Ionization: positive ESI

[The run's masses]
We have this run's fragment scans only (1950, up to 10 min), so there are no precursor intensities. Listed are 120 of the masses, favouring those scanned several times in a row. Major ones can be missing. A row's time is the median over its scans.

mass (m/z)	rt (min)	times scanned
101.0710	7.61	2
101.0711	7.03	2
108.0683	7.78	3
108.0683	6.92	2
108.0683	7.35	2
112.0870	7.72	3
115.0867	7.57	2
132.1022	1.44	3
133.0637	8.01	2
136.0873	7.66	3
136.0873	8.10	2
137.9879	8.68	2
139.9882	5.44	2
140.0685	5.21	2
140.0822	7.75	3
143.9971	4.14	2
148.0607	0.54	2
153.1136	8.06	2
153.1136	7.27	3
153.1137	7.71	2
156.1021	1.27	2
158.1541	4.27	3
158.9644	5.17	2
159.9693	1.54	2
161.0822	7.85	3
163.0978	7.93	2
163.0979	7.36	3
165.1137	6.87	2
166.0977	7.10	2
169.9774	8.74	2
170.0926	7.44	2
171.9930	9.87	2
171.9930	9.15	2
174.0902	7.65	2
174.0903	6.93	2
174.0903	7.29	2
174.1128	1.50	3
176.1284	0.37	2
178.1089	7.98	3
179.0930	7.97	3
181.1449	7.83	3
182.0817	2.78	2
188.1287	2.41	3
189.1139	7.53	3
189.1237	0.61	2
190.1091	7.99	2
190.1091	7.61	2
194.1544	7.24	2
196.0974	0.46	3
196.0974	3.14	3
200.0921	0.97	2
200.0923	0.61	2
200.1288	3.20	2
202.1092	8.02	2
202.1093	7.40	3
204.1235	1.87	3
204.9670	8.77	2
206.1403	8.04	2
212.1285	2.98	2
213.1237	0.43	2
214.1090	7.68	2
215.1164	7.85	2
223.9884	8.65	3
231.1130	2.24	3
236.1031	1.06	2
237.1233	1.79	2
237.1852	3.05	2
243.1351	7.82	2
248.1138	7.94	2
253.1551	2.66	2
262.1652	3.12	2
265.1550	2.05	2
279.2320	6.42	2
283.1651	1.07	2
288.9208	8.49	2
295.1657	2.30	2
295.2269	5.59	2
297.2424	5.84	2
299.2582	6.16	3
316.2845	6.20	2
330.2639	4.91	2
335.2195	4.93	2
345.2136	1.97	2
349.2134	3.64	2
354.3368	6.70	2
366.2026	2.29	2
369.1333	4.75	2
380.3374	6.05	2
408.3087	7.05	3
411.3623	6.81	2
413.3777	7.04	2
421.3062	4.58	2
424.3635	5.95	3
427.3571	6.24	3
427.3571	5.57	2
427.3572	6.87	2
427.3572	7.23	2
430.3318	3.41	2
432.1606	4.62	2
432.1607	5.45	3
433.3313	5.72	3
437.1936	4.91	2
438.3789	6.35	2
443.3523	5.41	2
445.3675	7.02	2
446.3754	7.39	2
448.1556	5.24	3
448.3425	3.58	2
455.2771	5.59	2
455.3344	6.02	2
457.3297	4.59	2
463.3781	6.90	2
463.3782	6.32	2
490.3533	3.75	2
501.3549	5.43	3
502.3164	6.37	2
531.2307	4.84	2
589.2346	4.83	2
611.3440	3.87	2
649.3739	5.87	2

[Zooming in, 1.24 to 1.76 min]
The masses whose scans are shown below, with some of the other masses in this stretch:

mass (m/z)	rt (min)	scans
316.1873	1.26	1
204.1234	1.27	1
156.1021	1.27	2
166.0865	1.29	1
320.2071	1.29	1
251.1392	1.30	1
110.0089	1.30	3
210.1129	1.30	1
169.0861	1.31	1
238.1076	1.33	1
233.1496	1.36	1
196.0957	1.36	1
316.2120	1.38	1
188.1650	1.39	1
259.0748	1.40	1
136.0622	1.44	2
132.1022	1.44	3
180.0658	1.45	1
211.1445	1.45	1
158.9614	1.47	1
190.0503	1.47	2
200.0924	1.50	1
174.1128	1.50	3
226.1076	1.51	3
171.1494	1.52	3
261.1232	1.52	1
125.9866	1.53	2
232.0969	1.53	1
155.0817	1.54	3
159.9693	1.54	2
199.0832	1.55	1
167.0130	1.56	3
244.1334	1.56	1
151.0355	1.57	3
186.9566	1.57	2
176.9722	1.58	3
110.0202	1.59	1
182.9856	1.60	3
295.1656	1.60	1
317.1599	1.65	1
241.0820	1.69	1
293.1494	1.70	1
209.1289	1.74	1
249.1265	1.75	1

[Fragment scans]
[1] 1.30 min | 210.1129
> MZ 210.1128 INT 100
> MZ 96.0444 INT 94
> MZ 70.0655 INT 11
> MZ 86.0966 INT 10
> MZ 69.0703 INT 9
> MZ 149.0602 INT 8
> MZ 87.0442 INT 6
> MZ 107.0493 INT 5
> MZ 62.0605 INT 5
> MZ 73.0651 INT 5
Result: The ion is C11H16NO3+. This scan alone may not settle the call. Confidence 0.96.
Peaks:
  62.0605: C2H8NO+
  69.0703: C5H9+
  70.0655: C4H8N+
  73.0651: C4H9O+
  86.0966: C5H12N+
  87.0442: C4H7O2+
  96.0444: C5H6NO+
  107.0493: C7H7O+
  149.0602: C9H9O2+ loss of C2H7NO
  210.1128: C11H16NO3+ (precursor)

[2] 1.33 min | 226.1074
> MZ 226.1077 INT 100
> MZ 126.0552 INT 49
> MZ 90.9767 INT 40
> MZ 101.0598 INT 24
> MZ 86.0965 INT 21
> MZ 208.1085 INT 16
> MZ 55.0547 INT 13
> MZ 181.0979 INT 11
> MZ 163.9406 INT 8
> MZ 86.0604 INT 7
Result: Ion C11H16NO4+, likely [M+H]+ of C11H15NO4; structure open. Confidence 0.77.
Peaks:
  55.0547: C4H7+
  86.0604: C4H8NO+
  86.0965: C5H12N+
  101.0598: C5H9O2+
  126.0552: C6H8NO2+
  226.1077: C11H16NO4+ (precursor)

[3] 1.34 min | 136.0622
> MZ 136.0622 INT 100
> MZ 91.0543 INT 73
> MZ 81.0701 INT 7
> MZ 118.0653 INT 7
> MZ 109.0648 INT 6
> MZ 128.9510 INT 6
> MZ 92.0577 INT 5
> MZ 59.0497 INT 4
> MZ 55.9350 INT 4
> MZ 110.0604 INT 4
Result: Tentative composition C5H6N5+.

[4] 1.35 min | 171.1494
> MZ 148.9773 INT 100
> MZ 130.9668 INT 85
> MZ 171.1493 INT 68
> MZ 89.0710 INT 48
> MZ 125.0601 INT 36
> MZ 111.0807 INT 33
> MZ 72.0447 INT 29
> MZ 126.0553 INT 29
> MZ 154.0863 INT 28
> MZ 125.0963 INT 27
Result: Tentative composition C9H19N2O+. This scan alone may not settle the call. Much of the strong signal is not assigned to this ion.

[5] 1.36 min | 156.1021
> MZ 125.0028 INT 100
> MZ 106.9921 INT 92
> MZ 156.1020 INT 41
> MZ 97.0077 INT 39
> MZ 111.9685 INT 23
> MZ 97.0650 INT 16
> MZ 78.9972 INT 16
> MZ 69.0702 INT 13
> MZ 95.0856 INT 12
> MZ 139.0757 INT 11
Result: The ion is C8H14NO2+. Possibly formed in the source. Much of the strong signal is not assigned to this ion.

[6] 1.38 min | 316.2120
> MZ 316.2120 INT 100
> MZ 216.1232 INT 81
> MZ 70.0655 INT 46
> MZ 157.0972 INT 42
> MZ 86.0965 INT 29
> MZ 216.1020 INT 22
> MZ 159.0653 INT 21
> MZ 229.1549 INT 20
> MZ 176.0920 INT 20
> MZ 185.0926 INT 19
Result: Tentatively COC(=O)CCC(=O)OCCN1C(C)(C)CC(O)CC1(C)C (C16H29NO5, [M+H]+). Confidence 0.50.
Peaks:
  70.0655: C4H8N+
  86.0965: C5H12N+
  159.0653: C7H11O4+
  176.0920: C7H14NO4+
  216.1232: C10H18NO4+
  316.2120: C16H30NO5+ (precursor)
Structure candidates for C16H29NO5 [M+H]+, most likely first:
  COC(=O)CCC(=O)OCCN1C(C)(C)CC(O)CC1(C)C, p=50%
  C=C(CC(=O)OC)OOCCN1C(C)(C)CC(O)CC1(C)C, p=4%
  something else, p=46%

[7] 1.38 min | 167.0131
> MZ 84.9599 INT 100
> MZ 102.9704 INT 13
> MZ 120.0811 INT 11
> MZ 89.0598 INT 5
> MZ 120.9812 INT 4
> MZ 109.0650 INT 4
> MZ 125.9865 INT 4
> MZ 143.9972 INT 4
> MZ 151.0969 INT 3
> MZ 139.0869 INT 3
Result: Reads as calcium adduct ion (CaC5H7N2O2+). Confidence 0.86.

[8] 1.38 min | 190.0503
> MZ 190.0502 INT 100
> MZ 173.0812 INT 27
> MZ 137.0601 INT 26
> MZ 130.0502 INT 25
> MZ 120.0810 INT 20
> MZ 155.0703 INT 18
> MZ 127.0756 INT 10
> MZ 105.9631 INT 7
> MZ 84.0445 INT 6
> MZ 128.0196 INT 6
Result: Tentative composition C10H8NO3+. This scan alone may not settle the call.

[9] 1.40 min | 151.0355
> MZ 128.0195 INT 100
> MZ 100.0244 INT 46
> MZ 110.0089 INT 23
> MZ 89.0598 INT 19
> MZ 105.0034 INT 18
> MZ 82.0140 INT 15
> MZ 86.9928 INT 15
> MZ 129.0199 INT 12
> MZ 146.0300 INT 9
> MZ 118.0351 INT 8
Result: Reads as magnesium adduct ion (MgC5H7N2O2+). Confidence 0.79.

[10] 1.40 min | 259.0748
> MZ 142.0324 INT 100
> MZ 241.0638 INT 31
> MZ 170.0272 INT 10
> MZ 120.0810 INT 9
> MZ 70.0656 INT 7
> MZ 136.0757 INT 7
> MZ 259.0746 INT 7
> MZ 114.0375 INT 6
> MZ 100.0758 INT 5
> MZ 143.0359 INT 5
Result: Ion C10H15N2O4S+, likely [M+H]+ of C10H14N2O4S; structure open. Confidence 0.93.
Peaks:
  70.0656: C4H8N+
  100.0758: C5H10NO+
  114.0375: C5H8NS+
  120.0810: C8H10N+
  136.0757: C8H10NO+
  142.0324: C6H8NOS+
  170.0272: C7H8NO2S+ loss of C3H7NO2
  241.0638: C10H13N2O3S+ loss of H2O
  259.0746: C10H15N2O4S+ (precursor)

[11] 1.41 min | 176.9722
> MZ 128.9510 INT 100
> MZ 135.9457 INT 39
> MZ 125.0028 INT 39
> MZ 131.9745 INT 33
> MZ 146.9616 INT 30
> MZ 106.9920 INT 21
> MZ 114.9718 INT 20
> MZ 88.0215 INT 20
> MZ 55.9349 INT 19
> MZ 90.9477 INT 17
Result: Reads as inorganic or metal-containing ion. Confidence 0.80.

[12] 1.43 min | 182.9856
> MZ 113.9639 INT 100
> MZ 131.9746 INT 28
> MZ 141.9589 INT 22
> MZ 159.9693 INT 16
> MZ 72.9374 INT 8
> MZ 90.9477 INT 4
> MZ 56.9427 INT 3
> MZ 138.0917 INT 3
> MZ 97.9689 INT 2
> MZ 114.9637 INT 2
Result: Reads as inorganic or metal-containing ion. Confidence 0.80.

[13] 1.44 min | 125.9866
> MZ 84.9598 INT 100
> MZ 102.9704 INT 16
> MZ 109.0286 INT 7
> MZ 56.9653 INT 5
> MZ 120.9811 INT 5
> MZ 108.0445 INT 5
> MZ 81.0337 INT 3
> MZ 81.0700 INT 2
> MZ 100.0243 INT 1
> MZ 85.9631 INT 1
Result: Reads as calcium adduct ion (CaC3H4NO2+). Confidence 0.65.

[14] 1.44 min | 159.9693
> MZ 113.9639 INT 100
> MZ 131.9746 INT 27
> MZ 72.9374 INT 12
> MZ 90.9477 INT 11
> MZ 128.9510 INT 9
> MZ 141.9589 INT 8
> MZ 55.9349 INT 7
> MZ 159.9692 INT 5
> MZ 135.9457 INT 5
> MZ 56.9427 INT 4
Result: Reads as inorganic or metal-containing ion. Confidence 0.80.

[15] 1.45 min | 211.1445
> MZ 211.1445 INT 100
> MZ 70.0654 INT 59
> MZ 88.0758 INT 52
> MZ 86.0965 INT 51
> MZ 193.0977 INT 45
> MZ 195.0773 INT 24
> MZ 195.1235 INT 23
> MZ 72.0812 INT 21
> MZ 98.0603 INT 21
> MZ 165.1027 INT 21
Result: Tentative composition C11H19N2O2+. Confidence 0.66.
Peaks:
  70.0654: C4H8N+
  72.0812: C4H10N+
  86.0965: C5H12N+
  88.0758: C4H10NO+
  98.0603: C5H8NO+
  165.1027: C9H13N2O+ loss of C2H6O
  211.1445: C11H19N2O2+ (precursor)

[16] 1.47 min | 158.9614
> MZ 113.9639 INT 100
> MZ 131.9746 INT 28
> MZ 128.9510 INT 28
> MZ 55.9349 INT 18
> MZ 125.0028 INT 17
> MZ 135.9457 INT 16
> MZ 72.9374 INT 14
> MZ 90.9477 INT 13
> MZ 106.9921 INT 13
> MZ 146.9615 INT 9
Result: Reads as salt cluster ion. Confidence 0.80.

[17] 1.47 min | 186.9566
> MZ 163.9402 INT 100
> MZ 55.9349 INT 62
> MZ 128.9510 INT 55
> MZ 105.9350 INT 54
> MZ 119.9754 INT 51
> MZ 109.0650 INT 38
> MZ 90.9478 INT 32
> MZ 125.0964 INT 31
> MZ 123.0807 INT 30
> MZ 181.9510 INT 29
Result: Reads as inorganic or metal-containing ion. Confidence 0.80.

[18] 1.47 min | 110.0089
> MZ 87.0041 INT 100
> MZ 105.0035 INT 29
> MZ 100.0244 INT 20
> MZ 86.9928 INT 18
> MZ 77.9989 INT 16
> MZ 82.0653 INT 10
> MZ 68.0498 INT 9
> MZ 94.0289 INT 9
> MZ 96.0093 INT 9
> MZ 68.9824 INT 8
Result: Reads as magnesium adduct ion (MgC3H4NO2+). Confidence 0.94.

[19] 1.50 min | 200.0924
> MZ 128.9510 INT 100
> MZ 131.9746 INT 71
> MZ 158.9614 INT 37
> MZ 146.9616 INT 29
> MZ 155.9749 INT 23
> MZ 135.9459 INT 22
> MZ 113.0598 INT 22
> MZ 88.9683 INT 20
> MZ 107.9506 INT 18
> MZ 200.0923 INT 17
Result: Tentative composition C9H14NO4+. This scan alone may not settle the call. Much of the strong signal is not assigned to this ion.

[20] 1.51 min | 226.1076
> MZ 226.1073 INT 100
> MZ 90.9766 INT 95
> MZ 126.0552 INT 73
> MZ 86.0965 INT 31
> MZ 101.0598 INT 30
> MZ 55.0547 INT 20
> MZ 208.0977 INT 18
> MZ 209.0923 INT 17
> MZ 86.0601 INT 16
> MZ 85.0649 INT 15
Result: Tentative composition C11H16NO4+. Confidence 0.80.
Peaks:
  55.0547: C4H7+
  85.0649: C5H9O+
  86.0601: C4H8NO+
  86.0965: C5H12N+
  101.0598: C5H9O2+
  126.0552: C6H8NO2+
  208.0977: C11H14NO3+ loss of H2O
  226.1073: C11H16NO4+ (precursor)

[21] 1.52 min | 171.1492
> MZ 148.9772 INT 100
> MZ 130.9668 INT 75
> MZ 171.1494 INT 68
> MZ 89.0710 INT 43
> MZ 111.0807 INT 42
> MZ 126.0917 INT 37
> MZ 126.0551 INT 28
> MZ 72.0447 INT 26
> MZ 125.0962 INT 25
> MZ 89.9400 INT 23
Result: Tentative composition C9H19N2O+. Much of the strong signal is not assigned to this ion.

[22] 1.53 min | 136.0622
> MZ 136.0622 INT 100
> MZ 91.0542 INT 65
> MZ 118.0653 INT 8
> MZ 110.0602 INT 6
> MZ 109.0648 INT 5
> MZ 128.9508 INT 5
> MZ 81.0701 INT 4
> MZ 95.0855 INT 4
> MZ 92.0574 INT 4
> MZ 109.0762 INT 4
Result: Tentative composition C5H6N5+.

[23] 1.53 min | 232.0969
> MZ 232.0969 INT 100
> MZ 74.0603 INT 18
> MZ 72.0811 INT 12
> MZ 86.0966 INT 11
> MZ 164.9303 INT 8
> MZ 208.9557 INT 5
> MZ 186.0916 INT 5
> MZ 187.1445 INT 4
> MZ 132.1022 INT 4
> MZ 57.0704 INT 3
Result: Tentative composition C13H14NO3+.

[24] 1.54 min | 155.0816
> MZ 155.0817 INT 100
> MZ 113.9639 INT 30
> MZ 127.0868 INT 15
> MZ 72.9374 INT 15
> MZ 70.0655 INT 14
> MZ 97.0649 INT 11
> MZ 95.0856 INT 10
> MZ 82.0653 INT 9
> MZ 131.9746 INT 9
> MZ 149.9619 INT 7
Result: Ion C7H11N2O2+, likely [M+H]+ of C7H10N2O2; structure open.

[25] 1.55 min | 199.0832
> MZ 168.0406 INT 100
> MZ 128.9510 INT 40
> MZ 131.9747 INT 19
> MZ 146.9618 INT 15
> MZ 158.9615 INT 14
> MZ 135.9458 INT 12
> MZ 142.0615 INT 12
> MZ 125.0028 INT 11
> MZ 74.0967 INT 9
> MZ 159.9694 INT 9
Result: Ion C7H11N4O3+, likely [M+H]+ of C7H10N4O3; structure open. Confidence 0.76.
Peaks:
  142.0615: C5H8N3O2+ loss of C2H3NO
  168.0406: C6H6N3O3+ loss of CH5N

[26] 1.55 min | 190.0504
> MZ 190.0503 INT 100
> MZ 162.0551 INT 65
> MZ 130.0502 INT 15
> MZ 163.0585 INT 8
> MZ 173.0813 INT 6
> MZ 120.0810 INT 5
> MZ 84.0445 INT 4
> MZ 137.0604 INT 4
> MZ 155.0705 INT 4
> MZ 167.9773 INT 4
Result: Likely Kynurenic acid, O=C(O)c1cc(=O)c2ccccc2[nH]1 (C10H7NO3, [M+H]+). This scan alone may not settle the call. Confidence 0.76.
Peaks:
  162.0551: C9H8NO2+ loss of CO
  190.0503: C10H8NO3+ (precursor)
Structure candidates for C10H7NO3 [M+H]+, most likely first:
  Kynurenic acid, O=C(O)c1cc(=O)c2ccccc2[nH]1, p=76%
  something else, p=24%

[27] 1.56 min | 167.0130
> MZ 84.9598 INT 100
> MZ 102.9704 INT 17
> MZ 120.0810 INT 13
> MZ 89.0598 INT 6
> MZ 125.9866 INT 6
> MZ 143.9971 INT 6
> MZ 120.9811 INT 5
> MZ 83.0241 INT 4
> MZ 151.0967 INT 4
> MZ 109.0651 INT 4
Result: Reads as calcium adduct ion (CaC5H7N2O2+). Confidence 0.86.

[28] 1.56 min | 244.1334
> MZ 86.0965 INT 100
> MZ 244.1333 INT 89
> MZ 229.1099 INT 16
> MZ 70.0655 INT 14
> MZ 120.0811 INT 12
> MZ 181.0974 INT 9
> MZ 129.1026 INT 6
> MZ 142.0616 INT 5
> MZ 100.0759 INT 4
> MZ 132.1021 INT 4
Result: The ion is C15H18NO2+. Confidence 0.99.
Peaks:
  70.0655: C4H8N+
  86.0965: C5H12N+
  100.0759: C5H10NO+
  120.0811: C8H10N+
  229.1099: C14H15NO2+•
  244.1333: C15H18NO2+ (precursor)
Structure candidates for C15H17NO2 [M+H]+, most likely first:
  4-methoxy-N-(4-methoxyphenyl)-N-methylaniline, COc1ccc(N(C)c2ccc(OC)cc2)cc1, p=10%
  5,8-dimethoxy-1,2,3,4-tetrahydroacridine, COc1ccc(OC)c2nc3c(cc12)CCCC3, p=8%
  something else, p=82%

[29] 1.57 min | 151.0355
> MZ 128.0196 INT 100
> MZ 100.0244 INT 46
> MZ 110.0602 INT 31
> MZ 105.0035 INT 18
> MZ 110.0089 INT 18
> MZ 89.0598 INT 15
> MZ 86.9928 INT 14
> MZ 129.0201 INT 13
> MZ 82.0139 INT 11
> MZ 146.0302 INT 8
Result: Reads as magnesium adduct ion (MgC5H7N2O2+). This scan alone may not settle the call. Confidence 0.77.

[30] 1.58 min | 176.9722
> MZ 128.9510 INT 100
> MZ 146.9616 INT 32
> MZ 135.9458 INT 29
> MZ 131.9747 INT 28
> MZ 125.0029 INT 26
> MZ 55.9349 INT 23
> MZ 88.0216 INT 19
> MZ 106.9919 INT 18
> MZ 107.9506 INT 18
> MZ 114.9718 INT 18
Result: Reads as inorganic or metal-containing ion. Confidence 0.80.

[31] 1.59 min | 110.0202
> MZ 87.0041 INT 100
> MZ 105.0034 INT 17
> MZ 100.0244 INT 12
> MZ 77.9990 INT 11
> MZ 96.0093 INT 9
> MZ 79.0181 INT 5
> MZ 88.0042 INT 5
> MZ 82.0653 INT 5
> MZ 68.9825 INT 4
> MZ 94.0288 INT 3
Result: Reads as inorganic or metal-containing ion. Confidence 0.91.

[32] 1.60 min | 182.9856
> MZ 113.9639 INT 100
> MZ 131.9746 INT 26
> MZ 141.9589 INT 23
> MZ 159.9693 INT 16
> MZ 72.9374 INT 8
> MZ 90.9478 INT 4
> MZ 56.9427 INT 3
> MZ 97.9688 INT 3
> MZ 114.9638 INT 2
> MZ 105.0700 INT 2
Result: Reads as inorganic or metal-containing ion. Confidence 0.80.

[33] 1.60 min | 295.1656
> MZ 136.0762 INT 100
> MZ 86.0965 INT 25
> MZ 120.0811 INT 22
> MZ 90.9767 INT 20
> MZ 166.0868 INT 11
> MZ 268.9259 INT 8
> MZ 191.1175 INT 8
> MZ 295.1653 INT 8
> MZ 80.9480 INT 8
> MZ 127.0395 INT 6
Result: Ion C15H23N2O4+, likely [M+H]+ of C15H22N2O4; structure open. Confidence 0.94.
Peaks:
  86.0965: C5H12N+
  120.0811: C8H10N+
  127.0395: C6H7O3+
  136.0762: C8H10NO+
  166.0868: C9H12NO2+
  191.1175: C11H15N2O+
  295.1653: C15H23N2O4+ (precursor)
Structure candidates for C15H22N2O4 [M+H]+, most likely first:
  H-Tyr-Ile-OH, CCC(C)C(NC(=O)C(N)Cc1ccc(O)cc1)C(=O)O, p=14%
  H-Tyr-Leu-OH, CC(C)CC(NC(=O)C(N)Cc1ccc(O)cc1)C(=O)O, p=13%
  something else, p=73%

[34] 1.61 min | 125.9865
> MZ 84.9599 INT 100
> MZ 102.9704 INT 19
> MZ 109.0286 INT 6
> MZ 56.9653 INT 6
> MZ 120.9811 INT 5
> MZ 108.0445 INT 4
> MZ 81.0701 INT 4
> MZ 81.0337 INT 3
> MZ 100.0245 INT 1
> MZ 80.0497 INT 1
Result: Reads as calcium adduct ion (CaC3H4NO2+). Confidence 0.65.

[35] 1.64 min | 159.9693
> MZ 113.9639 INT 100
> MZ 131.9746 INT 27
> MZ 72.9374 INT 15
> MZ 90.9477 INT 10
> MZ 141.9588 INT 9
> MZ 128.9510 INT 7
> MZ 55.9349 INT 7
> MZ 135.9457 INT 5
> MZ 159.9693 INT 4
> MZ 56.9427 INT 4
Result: Reads as inorganic or metal-containing ion. Confidence 0.80.

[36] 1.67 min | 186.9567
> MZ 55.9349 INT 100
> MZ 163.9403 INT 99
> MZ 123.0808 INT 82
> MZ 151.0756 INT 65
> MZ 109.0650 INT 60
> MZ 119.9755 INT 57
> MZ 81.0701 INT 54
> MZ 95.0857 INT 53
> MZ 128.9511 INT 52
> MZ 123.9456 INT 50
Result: Reads as inorganic or metal-containing ion. Confidence 0.80.

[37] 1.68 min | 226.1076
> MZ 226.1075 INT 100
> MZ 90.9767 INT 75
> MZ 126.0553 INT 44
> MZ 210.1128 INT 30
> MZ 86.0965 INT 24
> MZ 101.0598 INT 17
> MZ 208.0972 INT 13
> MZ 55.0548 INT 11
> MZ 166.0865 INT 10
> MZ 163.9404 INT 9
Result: Ion C11H16NO4+, likely [M+H]+ of C11H15NO4; structure open. Confidence 0.73.
Peaks:
  55.0548: C4H7+
  86.0965: C5H12N+
  101.0598: C5H9O2+
  126.0553: C6H8NO2+
  166.0865: C9H12NO2+ loss of C2H4O2
  208.0972: C11H14NO3+ loss of H2O
  226.1075: C11H16NO4+ (precursor)

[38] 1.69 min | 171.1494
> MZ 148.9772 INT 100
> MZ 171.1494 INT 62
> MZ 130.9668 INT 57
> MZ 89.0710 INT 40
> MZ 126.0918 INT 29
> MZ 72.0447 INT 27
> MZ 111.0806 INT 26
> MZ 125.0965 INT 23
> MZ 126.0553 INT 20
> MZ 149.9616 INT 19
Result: Tentative composition C9H19N2O+. Much of the strong signal is not assigned to this ion.

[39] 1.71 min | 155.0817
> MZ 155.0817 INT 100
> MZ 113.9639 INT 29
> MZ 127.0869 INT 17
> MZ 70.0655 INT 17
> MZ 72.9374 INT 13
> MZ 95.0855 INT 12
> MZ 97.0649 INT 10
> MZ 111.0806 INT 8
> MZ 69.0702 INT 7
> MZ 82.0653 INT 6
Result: The ion is C7H11N2O2+.

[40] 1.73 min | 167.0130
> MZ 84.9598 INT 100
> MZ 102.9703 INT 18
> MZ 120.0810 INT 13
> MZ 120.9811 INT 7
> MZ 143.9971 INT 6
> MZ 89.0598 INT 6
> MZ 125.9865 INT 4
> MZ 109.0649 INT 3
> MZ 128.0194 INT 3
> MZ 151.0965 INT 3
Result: Reads as inorganic or metal-containing ion. Confidence 0.80.

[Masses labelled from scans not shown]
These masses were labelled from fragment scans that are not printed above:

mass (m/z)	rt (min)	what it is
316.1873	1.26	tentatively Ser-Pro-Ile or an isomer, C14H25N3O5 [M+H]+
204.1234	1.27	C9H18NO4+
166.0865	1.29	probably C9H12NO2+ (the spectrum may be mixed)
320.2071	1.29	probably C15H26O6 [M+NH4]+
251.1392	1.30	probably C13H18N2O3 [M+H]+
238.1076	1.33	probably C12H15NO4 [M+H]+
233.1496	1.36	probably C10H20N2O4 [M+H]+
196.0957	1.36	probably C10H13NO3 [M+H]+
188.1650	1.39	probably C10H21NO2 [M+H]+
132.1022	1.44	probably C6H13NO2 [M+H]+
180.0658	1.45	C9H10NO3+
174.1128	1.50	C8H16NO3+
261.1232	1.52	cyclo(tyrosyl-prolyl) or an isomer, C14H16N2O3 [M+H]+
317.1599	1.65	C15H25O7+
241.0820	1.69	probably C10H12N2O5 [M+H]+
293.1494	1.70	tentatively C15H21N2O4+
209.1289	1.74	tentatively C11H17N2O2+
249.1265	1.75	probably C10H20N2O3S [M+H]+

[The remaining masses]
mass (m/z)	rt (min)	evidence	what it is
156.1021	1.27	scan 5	probably C8H14NO2+ (the spectrum may be mixed)
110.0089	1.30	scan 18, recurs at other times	probably a magnesium adduct ion (perhaps background, or a peak's tail)
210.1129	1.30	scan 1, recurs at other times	probably C11H16NO3+ (perhaps background, or a peak's tail)
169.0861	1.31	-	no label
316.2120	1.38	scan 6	tentatively COC(=O)CCC(=O)OCCN1C(C)(C)CC(O)CC1(C)C, C16H29NO5 [M+H]+, usually a lab contaminant
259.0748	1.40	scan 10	probably C10H14N2O4S [M+H]+
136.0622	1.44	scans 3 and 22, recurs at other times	tentatively C5H6N5+ (perhaps background, or a peak's tail)
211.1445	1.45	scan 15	tentatively C11H19N2O2+
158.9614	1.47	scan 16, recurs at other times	probably a salt cluster ion (perhaps background, or a peak's tail)
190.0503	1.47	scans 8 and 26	likely Kynurenic acid, C10H7NO3 [M+H]+
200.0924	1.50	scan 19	tentatively C9H14NO4+ (the spectrum may be mixed)
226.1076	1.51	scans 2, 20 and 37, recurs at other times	probably C11H15NO4 [M+H]+ (perhaps background, or a peak's tail)
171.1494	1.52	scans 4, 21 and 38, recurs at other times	tentatively C9H19N2O+ (the spectrum may be mixed) (perhaps background, or a peak's tail)
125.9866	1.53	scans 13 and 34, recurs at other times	probably a calcium adduct ion (perhaps background, or a peak's tail)
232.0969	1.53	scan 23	tentatively C13H14NO3+
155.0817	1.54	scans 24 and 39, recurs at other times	probably C7H10N2O2 [M+H]+ (perhaps background, or a peak's tail)
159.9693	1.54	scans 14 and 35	probably an inorganic or metal-containing ion
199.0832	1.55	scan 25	probably C7H10N4O3 [M+H]+
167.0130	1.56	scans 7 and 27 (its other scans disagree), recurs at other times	probably a calcium adduct ion (perhaps background, or a peak's tail)
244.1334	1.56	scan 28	C15H18NO2+
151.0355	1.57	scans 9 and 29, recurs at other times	probably a magnesium adduct ion (perhaps background, or a peak's tail)
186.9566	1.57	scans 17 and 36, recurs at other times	probably an inorganic or metal-containing ion (perhaps background, or a peak's tail)
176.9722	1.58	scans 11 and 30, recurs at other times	probably an inorganic or metal-containing ion (perhaps background, or a peak's tail)
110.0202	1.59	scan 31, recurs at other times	probably an inorganic or metal-containing ion (perhaps background, or a peak's tail)
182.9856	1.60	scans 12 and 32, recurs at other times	probably an inorganic or metal-containing ion (perhaps background, or a peak's tail)
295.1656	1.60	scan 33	probably C15H22N2O4 [M+H]+